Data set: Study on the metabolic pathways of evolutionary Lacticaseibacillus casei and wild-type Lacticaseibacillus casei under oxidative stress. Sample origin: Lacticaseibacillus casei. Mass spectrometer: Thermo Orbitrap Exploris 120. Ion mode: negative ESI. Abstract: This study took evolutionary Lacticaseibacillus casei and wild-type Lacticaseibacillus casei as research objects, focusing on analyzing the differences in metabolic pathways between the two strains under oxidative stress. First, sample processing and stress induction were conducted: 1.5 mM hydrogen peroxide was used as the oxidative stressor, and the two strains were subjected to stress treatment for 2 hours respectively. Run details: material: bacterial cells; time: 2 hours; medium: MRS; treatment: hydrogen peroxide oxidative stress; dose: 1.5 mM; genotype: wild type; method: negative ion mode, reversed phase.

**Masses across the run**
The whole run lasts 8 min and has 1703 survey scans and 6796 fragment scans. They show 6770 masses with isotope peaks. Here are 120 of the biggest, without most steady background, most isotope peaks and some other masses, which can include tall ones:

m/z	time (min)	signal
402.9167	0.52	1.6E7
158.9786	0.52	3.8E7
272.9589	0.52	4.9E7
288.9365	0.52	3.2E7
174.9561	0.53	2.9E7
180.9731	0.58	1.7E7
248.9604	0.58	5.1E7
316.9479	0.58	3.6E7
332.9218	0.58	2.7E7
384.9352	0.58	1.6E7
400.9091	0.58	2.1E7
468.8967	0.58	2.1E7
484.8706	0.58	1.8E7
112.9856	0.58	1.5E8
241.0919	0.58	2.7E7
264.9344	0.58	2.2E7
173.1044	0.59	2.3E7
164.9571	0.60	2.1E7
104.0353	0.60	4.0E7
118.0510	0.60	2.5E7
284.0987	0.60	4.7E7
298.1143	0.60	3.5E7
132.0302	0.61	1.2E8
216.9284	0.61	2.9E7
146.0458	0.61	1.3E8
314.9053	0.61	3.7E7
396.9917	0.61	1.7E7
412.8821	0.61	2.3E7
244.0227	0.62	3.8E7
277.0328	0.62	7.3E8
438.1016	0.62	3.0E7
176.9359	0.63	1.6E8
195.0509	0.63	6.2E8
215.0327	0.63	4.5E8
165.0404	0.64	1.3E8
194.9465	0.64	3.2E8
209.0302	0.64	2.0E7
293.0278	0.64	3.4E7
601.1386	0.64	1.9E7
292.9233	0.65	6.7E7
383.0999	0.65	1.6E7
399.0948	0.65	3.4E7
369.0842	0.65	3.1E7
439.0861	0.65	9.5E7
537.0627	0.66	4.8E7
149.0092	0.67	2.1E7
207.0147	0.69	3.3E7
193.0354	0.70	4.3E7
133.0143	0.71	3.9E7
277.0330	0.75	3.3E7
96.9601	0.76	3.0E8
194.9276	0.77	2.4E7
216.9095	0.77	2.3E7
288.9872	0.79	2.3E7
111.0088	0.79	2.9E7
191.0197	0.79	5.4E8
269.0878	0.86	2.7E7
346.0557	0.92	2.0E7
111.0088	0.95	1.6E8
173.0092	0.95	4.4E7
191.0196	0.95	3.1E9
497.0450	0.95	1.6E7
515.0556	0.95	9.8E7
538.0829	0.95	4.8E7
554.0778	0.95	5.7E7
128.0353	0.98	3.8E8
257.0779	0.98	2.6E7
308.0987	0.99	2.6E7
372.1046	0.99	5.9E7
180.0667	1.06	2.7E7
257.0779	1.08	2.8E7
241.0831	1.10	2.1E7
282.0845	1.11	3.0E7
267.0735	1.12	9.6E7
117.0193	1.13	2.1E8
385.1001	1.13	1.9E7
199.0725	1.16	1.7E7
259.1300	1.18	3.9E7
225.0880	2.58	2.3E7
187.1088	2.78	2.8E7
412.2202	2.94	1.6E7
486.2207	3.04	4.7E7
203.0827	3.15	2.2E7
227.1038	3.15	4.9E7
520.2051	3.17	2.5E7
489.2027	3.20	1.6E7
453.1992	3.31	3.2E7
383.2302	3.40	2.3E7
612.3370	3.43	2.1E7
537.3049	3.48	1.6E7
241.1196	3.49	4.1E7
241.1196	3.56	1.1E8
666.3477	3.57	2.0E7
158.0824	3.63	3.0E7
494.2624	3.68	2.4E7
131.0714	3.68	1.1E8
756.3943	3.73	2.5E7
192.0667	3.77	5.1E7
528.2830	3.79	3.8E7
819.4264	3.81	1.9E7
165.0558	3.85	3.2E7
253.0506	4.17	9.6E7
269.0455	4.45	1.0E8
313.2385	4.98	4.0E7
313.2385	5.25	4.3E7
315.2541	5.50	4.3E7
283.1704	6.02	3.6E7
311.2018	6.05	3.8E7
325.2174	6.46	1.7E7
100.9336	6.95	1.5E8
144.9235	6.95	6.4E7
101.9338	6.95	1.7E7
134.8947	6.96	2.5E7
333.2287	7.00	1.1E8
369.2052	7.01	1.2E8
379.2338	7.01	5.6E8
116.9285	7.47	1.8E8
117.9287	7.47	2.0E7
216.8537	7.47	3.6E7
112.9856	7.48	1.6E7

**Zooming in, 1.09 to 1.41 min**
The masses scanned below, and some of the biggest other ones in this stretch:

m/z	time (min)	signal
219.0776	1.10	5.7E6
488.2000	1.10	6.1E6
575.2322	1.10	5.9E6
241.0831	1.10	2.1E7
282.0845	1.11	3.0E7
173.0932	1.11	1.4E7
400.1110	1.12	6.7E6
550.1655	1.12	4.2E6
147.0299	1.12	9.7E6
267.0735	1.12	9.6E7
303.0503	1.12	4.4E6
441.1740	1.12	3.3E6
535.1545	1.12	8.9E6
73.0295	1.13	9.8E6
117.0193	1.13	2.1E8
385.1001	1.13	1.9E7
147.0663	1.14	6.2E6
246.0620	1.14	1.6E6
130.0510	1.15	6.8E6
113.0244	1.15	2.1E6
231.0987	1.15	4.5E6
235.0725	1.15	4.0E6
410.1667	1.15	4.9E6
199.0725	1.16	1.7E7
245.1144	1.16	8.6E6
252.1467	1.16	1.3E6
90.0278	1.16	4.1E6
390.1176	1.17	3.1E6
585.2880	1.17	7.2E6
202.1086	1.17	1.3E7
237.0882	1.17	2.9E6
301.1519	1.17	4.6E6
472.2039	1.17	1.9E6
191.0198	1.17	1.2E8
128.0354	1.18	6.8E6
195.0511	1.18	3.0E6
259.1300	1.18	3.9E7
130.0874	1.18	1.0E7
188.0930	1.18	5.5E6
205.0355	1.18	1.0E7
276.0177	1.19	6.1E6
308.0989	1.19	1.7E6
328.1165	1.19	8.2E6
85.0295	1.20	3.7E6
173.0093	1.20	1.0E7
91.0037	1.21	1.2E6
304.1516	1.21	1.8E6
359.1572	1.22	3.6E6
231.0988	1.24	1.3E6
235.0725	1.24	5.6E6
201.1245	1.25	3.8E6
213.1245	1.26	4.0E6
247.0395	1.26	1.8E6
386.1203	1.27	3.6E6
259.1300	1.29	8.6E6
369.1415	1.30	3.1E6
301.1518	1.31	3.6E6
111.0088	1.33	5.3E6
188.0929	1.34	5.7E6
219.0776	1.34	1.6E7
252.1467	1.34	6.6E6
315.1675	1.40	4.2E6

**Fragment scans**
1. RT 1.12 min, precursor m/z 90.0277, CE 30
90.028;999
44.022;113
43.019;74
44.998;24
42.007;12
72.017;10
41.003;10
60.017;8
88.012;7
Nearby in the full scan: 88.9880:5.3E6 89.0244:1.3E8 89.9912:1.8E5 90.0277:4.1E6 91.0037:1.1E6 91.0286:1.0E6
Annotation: Ion formula C3H5O3-; adduct and structure open. The selected precursor is its M+1 isotope peak.

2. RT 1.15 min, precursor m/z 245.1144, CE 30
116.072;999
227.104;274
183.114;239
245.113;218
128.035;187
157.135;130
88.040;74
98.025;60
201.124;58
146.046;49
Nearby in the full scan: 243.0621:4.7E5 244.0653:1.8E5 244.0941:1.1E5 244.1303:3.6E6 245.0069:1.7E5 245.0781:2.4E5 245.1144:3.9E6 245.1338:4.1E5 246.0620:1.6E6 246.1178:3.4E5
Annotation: Tentative: Val-Glu (C10H18N2O5, [M-H]-), O=C(NC(CCC(=O)O)C(=O)O)C(N)C(C)C, or a close isomer. (Carboxylic acids and derivatives).
Peaks:
  m/z 245.113 C10H17N2O5- precursor
  m/z 227.104 C10H15N2O4- (loss of H2O)
  m/z 201.124 C9H17N2O3- (loss of CO2)
  m/z 183.114 C9H15N2O2- (loss of CH2O3)
  m/z 157.135 C8H17N2O- (loss of C2O4)
  m/z 146.046 C5H8NO4- (loss of C5H9NO)
  m/z 128.035 C5H6NO3-
  m/z 116.072 C5H10NO2-

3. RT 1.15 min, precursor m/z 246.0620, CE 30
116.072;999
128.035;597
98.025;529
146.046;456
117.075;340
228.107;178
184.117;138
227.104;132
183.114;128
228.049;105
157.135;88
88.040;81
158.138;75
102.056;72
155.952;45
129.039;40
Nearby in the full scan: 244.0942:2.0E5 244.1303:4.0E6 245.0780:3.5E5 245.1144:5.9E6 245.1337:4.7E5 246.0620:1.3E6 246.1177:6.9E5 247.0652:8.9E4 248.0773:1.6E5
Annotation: Tentative formulas, best first: C9H12NO7- 0.91. If right, neutral C9H13NO7, [M-H]-. Assuming C9H12NO7-: fragment formulas: 146.046 C5H8NO4-, 128.035 C5H6NO3-, 116.072 C5H10NO2-, 102.056 C4H8NO2-, 98.025 C4H4NO2-, 88.040 C3H6NO2-.

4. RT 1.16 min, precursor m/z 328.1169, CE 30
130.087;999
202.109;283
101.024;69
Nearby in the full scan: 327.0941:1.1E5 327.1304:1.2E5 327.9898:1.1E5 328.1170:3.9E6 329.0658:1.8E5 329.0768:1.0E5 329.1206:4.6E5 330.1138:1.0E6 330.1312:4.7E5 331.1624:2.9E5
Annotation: Ion formula probably C12H23ClNO7-.
Peaks:
  m/z 202.109 C9H16NO4-
  m/z 130.087 C6H12NO2-
  m/z 101.024 C4H5O3-

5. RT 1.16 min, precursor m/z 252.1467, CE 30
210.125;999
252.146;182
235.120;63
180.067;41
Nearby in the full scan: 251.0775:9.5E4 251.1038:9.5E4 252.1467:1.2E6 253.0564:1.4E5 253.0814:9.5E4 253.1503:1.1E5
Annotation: Tentatively Verpacamide A, NC(N)=NCCCC1NC(=O)C2CCCN2C1=O or a related isomer (C11H19N5O2, [M-H]-).
Peaks:
  m/z 252.146 C11H18N5O2- precursor
  m/z 235.120 C11H15N4O2- (loss of NH3)
  m/z 210.125 C10H16N3O2- (loss of CH2N2)

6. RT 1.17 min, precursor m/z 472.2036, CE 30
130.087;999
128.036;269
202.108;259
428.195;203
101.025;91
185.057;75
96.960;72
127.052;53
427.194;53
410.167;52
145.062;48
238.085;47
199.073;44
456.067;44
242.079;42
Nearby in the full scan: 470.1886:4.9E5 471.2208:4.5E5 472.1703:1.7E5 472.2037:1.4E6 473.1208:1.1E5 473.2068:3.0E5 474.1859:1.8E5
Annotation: Ion formula probably C18H34NO13-. Another ion of the same compound would help confirm this.
Peaks:
  m/z 410.167 C16H28NO11- (loss of C2H6O2)
  m/z 202.108 C9H16NO4-
  m/z 130.087 C6H12NO2-
  m/z 128.036 C5H6NO3-
  m/z 101.025 C4H5O3-

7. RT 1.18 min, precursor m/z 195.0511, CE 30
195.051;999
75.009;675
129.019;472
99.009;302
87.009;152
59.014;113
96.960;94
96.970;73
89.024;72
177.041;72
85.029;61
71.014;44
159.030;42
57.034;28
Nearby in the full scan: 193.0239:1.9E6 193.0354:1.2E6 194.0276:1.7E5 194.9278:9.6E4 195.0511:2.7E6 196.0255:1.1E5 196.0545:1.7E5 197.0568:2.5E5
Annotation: C6H12O7, [M-H]-: Gluconic acid or an isomer (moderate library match). O=C(O)C(O)C(O)C(O)C(O)CO. (Organic oxygen compounds / Organooxygen compounds).
Peaks:
  m/z 195.051 C6H11O7- precursor
  m/z 177.041 C6H9O6- (loss of H2O)
  m/z 159.030 C6H7O5- (loss of 2 H2O)
  m/z 129.019 C5H5O4-
  m/z 99.009 C4H3O3-
  m/z 89.024 C3H5O3-
  m/z 87.009 C3H3O3-
  m/z 85.029 C4H5O2-
  m/z 75.009 C2H3O3-
  m/z 71.014 C3H3O2-
  m/z 59.014 C2H3O2-
  m/z 57.034 C3H5O-

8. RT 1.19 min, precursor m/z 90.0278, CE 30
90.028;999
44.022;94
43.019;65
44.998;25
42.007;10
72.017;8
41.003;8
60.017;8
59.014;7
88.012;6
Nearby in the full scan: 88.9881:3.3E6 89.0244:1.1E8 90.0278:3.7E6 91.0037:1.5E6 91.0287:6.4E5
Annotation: Ion formula C3H5O3-; adduct and structure open. The selected precursor is its M+1 isotope peak.

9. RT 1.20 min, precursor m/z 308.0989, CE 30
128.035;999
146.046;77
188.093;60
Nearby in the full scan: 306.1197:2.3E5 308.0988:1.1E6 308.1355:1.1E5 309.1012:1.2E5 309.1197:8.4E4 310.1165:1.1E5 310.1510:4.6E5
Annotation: Ion C11H18NO9-, likely [M-H]- of C11H19NO9; structure open.
Peaks:
  m/z 188.093 C8H14NO4-
  m/z 146.046 C5H8NO4-
  m/z 128.035 C5H6NO3-
Candidates for C11H19NO9 [M-H]-, with the chance of each:
  NC(CCC(=O)OC1OC(CO)C(O)C(O)C1O)C(=O)O, p=10%
  NC(CCC(=O)OC(C=O)C(O)C(O)C(O)CO)C(=O)O, p=6%
  NC(CCC(=O)O)C(=O)OCC(=O)C(O)C(O)C(O)CO, p=3%
  something else, p=81%

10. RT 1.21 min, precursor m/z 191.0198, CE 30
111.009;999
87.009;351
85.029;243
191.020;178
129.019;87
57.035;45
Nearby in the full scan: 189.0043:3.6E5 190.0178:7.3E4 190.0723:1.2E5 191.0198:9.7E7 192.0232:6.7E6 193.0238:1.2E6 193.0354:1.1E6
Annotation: Level 2: Citric acid | C6H8O7 | [M-H]- | OC(=O)CC(O)(CC(=O)O)C(=O)O.
Peaks:
  m/z 191.020 C6H7O7- precursor
  m/z 129.019 C5H5O4- (loss of CH2O3)
  m/z 111.009 C5H3O3- (loss of CH4O4)
  m/z 87.009 C3H3O3-
  m/z 85.029 C4H5O2-
  m/z 57.035 C3H5O-

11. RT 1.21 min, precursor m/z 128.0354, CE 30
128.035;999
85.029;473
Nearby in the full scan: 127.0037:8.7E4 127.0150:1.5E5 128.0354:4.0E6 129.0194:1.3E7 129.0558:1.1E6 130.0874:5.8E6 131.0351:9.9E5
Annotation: Ion formula C5H6NO3-; adduct and structure open. May be an in-source fragment.
Peaks:
  m/z 128.035 C5H6NO3- precursor
  m/z 85.029 C4H5O2- (loss of HNCO)

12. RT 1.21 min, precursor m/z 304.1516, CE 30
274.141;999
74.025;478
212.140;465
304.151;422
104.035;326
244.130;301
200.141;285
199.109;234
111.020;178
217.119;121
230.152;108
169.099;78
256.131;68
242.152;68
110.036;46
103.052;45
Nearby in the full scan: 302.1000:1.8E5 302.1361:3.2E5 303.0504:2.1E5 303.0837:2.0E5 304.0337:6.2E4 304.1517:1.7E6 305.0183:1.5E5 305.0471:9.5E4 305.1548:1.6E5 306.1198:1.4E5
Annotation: Ion formula C12H22N3O6-; adduct and structure open. Likely class: Polypeptides.
Peaks:
  m/z 304.151 C12H22N3O6- precursor
  m/z 274.141 C11H20N3O5- (loss of CH2O)
  m/z 256.131 C11H18N3O4- (loss of CH4O2)
  m/z 244.130 C10H18N3O4- (loss of C2H4O2)
  m/z 242.152 C11H20N3O3- (loss of CH2O3)
  m/z 230.152 C10H20N3O3- (loss of C2H2O3)
  m/z 217.119 C9H17N2O4- (loss of C3H5NO2)
  m/z 212.140 C10H18N3O2- (loss of C2H4O4)
  m/z 200.141 C9H18N3O2-
  m/z 199.109 C9H15N2O3-
  m/z 169.099 C8H13N2O2-
  m/z 111.020 C4H3N2O2-
  m/z 110.036 C4H4N3O-
  m/z 104.035 C3H6NO3-
  m/z 103.052 C3H7N2O2-
  m/z 74.025 C2H4NO2-

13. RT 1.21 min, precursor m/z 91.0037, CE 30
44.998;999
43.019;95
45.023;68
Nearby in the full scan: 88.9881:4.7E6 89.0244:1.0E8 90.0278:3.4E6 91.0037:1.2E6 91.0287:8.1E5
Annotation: Ion formula C2H3O4-; adduct and structure open. Another ion of the same compound would help confirm this.
Peaks:
  m/z 44.998 CHO2- (loss of CH2O2)

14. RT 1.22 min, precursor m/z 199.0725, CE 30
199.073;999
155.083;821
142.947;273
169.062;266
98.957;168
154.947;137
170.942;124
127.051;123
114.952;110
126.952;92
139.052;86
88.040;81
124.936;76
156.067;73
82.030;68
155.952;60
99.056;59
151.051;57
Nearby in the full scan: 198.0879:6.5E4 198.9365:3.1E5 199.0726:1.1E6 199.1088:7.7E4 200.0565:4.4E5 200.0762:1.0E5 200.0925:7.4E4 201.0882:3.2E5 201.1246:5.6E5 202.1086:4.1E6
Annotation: Ion formula C8H11N2O4-; adduct and structure open. Likely class: Carboxylic acids and derivatives.
Peaks:
  m/z 199.073 C8H11N2O4- precursor
  m/z 169.062 C7H9N2O3- (loss of CH2O)
  m/z 156.067 C7H10NO3- (loss of HNCO)
  m/z 155.083 C7H11N2O2- (loss of CO2)
  m/z 151.051 C7H7N2O2- (loss of CH4O2)
  m/z 139.052 C6H7N2O2- (loss of C2H4O2)
  m/z 127.051 C5H7N2O2- (loss of C3H4O2)
  m/z 99.056 C4H7N2O-
  m/z 88.040 C3H6NO2-
  m/z 82.030 C4H4NO-

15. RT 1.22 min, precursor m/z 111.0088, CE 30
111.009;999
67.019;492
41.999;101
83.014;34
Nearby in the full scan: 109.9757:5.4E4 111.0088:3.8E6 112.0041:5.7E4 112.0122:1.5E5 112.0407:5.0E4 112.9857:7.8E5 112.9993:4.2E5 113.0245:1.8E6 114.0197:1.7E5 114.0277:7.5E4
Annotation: Ion formula C5H3O3-; adduct and structure open.
Peaks:
  m/z 111.009 C5H3O3- precursor
  m/z 83.014 C4H3O2- (loss of CO)
  m/z 67.019 C4H3O- (loss of CO2)

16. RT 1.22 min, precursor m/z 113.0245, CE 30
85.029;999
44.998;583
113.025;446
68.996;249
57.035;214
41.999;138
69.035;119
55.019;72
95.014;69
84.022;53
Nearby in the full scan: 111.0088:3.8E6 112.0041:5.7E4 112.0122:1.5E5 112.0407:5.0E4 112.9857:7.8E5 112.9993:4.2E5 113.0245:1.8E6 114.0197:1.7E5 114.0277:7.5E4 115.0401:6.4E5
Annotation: Ion formula C5H5O3-; adduct and structure open.
Peaks:
  m/z 113.025 C5H5O3- precursor
  m/z 95.014 C5H3O2- (loss of H2O)
  m/z 85.029 C4H5O2- (loss of CO)
  m/z 69.035 C4H5O- (loss of CO2)
  m/z 57.035 C3H5O- (loss of C2O2)
  m/z 55.019 C3H3O- (loss of C2H2O2)
  m/z 44.998 CHO2- (loss of C4H4O)

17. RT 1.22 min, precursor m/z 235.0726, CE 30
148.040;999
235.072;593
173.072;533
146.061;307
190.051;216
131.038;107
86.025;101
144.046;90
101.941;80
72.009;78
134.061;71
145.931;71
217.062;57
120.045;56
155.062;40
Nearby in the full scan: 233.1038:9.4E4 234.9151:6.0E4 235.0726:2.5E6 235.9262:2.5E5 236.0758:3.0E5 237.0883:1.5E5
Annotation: Ion C11H11N2O4-, likely [M-H]- of C11H12N2O4; structure open.
Peaks:
  m/z 235.072 C11H11N2O4- precursor
  m/z 217.062 C11H9N2O3- (loss of H2O)
  m/z 190.051 C10H8NO3- (loss of CH3NO)
  m/z 173.072 C10H9N2O- (loss of CH2O3)
  m/z 155.062 C10H7N2- (loss of CH4O4)
  m/z 148.040 C8H6NO2- (loss of C3H5NO2)
  m/z 146.061 C9H8NO- (loss of C2H3NO3)
  m/z 144.046 C9H6NO- (loss of C2H5NO3)
  m/z 134.061 C8H8NO-
  m/z 131.038 C8H5NO-•
  m/z 120.045 C7H6NO-
  m/z 86.025 C3H4NO2-
  m/z 72.009 C2H2NO2-
Candidates for C11H12N2O4 [M-H]-, with the chance of each:
  Formylkynurenine, NC(CC(=O)c1ccccc1NC=O)C(=O)O, p=36%
  3-(3-hydroxy-2-oxo-2,3-dihydro-1H-indol-3-yl)-alanine, NC(CC1(O)C(=O)Nc2ccccc21)C(=O)O, p=24%
  2-amino-3-(1-hydroxy-2-oxo-3H-indol-3-yl)propanoic acid, NC(CC1C(=O)N(O)c2ccccc21)C(=O)O, p=10%
  O=C(O)C1CC2(O)c3ccccc3NC2(O)N1, p=9%
  O=C(O)C1CC2c3ccccc3N(O)C2(O)N1, p=8%
  something else, p=13%

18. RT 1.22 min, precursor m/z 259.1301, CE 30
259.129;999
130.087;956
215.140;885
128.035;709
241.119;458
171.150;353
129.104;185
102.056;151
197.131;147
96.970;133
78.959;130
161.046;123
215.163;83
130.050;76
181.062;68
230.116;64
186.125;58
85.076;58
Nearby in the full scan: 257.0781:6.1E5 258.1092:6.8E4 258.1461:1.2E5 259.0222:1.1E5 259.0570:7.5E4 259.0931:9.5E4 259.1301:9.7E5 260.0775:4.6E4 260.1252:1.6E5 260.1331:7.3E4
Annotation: Ion formula C11H19N2O5-; adduct and structure open. Likely class: Carboxylic acids and derivatives.
Peaks:
  m/z 259.129 C11H19N2O5- precursor
  m/z 241.119 C11H17N2O4- (loss of H2O)
  m/z 215.140 C10H19N2O3- (loss of CO2)
  m/z 181.062 C8H9N2O3-
  m/z 171.150 C9H19N2O- (loss of C2O4)
  m/z 161.046 C6H9O5- (loss of C5H10N2)
  m/z 130.087 C6H12NO2-
  m/z 130.050 C5H8NO3-
  m/z 129.104 C6H13N2O-
  m/z 128.035 C5H6NO3-
  m/z 102.056 C4H8NO2-

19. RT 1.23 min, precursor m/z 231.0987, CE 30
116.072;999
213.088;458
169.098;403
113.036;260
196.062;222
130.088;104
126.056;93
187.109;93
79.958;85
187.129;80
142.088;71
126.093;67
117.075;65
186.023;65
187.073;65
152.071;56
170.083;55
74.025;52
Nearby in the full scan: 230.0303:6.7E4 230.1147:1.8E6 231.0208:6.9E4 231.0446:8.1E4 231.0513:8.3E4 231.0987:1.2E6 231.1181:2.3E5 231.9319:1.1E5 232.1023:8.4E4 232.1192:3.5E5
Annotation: Likely Aspartyl-Valine, CC(C)C(NC(=O)C(N)CC(=O)O)C(=O)O or a close isomer (C9H16N2O5, [M-H]-).
Peaks:
  m/z 213.088 C9H13N2O4- (loss of H2O)
  m/z 196.062 C9H10NO4- (loss of H2O + NH3)
  m/z 187.109 C8H15N2O3- (loss of CO2)
  m/z 187.073 C7H11N2O4- (loss of C2H4O)
  m/z 170.083 C8H12NO3- (loss of CH3NO2)
  m/z 169.098 C8H13N2O2- (loss of CH2O3)
  m/z 152.071 C8H10NO2- (loss of CH5NO3)
  m/z 142.088 C7H12NO2- (loss of C2H3NO3)
  m/z 130.088 C6H12NO2-
  m/z 126.093 C7H12NO-
  m/z 126.056 C6H8NO2-
  m/z 116.072 C5H10NO2-
  m/z 113.036 C4H5N2O2-
  m/z 74.025 C2H4NO2-

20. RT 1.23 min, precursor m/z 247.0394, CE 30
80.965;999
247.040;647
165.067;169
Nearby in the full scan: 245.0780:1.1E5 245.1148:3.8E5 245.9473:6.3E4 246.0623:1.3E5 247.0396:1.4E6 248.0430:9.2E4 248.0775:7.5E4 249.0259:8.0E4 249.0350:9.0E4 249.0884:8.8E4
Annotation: Ion C8H11N2O5S-, likely [M-H]- of C8H12N2O5S; structure open.
Peaks:
  m/z 247.040 C8H11N2O5S- precursor
  m/z 165.067 C8H9N2O2- (loss of H2O3S)
  m/z 80.965 HO3S-

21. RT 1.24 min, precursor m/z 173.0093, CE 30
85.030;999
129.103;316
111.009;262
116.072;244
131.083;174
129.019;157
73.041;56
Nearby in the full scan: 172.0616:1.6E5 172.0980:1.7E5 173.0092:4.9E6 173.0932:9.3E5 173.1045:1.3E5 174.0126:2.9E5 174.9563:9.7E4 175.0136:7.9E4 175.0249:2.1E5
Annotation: Ion C6H5O6-, likely [M-H]- of C6H6O6; structure open. Likely class: Carboxylic acids and derivatives.
Peaks:
  m/z 129.019 C5H5O4- (loss of CO2)
  m/z 111.009 C5H3O3- (loss of CH2O3)
  m/z 85.030 C4H5O2- (loss of C2O4)
Candidates for C6H6O6 [M-H]-, with the chance of each:
  Aconitic acid, O=C(O)C=C(CC(=O)O)C(=O)O, p=29%
  3,4-dihydroxyhexa-2,4-dienedioic acid, O=C(O)C=C(O)C(O)=CC(=O)O, p=19%
  3-(carboxymethyl)-4-oxooxetane-2-carboxylic acid, O=C(O)CC1C(=O)OC1C(=O)O, p=9%
  something else, p=43%

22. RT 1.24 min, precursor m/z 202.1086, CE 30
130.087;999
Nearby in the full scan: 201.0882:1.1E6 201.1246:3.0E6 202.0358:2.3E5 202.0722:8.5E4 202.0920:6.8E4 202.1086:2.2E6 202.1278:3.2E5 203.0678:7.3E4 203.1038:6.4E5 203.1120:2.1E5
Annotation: Elutes with scan 4, whose fragments include this mass, so it may be a piece formed before the scan. Going by this scan only: Ion formula C9H16NO4-; adduct and structure open. Likely class: Carboxylic acids and derivatives.
Peaks:
  m/z 130.087 C6H12NO2- (loss of C3H4O2)

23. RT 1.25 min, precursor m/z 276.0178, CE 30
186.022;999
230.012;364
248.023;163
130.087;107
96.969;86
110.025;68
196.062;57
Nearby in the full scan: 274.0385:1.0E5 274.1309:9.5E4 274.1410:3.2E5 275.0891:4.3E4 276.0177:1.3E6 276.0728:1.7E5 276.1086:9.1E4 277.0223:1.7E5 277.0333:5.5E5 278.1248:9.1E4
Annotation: Ion formula probably C9H10NO7S-.
Peaks:
  m/z 248.023 C8H10NO6S- (loss of CO)
  m/z 230.012 C8H8NO5S- (loss of CH2O2)
  m/z 196.062 C9H10NO4- (loss of SO3)
  m/z 186.022 C7H8NO3S- (loss of C2H2O4)
  m/z 110.025 C5H4NO2-

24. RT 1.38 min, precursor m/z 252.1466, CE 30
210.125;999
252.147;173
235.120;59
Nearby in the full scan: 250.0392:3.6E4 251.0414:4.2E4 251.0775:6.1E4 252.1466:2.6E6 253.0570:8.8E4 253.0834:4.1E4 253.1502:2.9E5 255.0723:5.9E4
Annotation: Ion formula C11H18N5O2-; adduct and structure open.
Peaks:
  m/z 252.147 C11H18N5O2- precursor
  m/z 235.120 C11H15N4O2- (loss of NH3)
  m/z 210.125 C10H16N3O2- (loss of CH2N2)

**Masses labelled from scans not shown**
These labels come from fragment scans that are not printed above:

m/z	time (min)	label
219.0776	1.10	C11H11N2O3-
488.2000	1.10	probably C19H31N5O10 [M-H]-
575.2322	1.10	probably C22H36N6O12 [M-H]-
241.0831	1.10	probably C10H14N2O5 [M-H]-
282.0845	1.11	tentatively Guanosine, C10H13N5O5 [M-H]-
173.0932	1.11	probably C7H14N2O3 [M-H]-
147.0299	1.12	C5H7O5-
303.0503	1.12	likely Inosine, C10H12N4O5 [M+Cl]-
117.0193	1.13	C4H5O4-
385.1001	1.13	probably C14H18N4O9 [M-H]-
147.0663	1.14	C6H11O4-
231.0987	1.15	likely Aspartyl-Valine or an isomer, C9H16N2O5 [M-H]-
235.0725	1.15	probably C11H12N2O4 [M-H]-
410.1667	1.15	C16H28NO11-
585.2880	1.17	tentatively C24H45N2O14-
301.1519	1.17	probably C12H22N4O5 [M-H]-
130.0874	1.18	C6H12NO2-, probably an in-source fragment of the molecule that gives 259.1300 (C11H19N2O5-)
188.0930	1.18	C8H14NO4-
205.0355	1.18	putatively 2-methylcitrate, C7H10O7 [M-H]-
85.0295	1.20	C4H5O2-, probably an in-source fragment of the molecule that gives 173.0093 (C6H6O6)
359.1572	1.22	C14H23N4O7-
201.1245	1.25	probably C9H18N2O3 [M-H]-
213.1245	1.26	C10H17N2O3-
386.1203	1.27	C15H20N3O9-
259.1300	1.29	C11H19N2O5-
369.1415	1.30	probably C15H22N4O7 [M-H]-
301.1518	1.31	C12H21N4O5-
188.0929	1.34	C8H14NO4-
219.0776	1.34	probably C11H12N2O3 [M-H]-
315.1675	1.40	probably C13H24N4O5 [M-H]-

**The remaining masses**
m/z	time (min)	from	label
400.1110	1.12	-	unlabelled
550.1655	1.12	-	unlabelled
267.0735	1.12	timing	probably [M-H]- of the molecule that gives 303.0503 (likely Inosine)
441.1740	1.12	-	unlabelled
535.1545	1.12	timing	probably [2M-H]- of the molecule that gives 303.0503 (likely Inosine)
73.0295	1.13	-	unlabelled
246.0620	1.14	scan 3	unlabelled
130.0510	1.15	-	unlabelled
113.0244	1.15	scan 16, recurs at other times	C5H5O3- (perhaps background, or a peak's tail)
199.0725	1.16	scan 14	C8H11N2O4-
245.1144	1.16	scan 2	tentatively Val-Glu or an isomer, C10H18N2O5 [M-H]-
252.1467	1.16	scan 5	tentatively Verpacamide A or an isomer, C11H19N5O2 [M-H]-
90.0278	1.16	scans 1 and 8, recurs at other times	perhaps an isotope peak of C3H5O3- (perhaps background, or a peak's tail)
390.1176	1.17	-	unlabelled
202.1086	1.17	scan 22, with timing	C9H16NO4-, probably an in-source fragment of the molecule that gives 328.1165 (tentatively C12H23ClNO7-)
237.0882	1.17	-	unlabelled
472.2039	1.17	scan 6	tentatively C18H34NO13-
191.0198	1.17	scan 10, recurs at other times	putatively Citric acid, C6H8O7 [M-H]- (perhaps background, or a peak's tail)
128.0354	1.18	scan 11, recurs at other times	C5H6NO3- (perhaps background, or a peak's tail)
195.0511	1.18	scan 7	tentatively Gluconic acid or an isomer, C6H12O7 [M-H]-
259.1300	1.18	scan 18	C11H19N2O5-
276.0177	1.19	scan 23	tentatively C9H10NO7S-
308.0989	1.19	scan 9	probably C11H19NO9 [M-H]-
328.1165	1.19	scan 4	tentatively C12H23ClNO7-
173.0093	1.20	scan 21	probably C6H6O6 [M-H]-
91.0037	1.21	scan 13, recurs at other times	probably C2H3O4- (perhaps background, or a peak's tail)
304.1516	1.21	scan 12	C12H22N3O6-
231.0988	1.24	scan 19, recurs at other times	likely Aspartyl-Valine or an isomer, C9H16N2O5 [M-H]- (perhaps background, or a peak's tail)
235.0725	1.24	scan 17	probably C11H12N2O4 [M-H]-
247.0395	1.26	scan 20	probably C8H12N2O5S [M-H]-
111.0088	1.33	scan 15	C5H3O3-
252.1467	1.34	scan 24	C11H18N5O2-

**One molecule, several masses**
- At 1.12 min, 3 masses probably come from one molecule, likely Inosine (C10H12N4O5): 303.0503 [M+Cl]-, 267.0735 [M-H]- and 535.1545 [2M-H]-.
- At 1.20 min, 2 masses probably come from one molecule, C6H6O6: 173.0093 [M-H]- and 85.0295 fragment.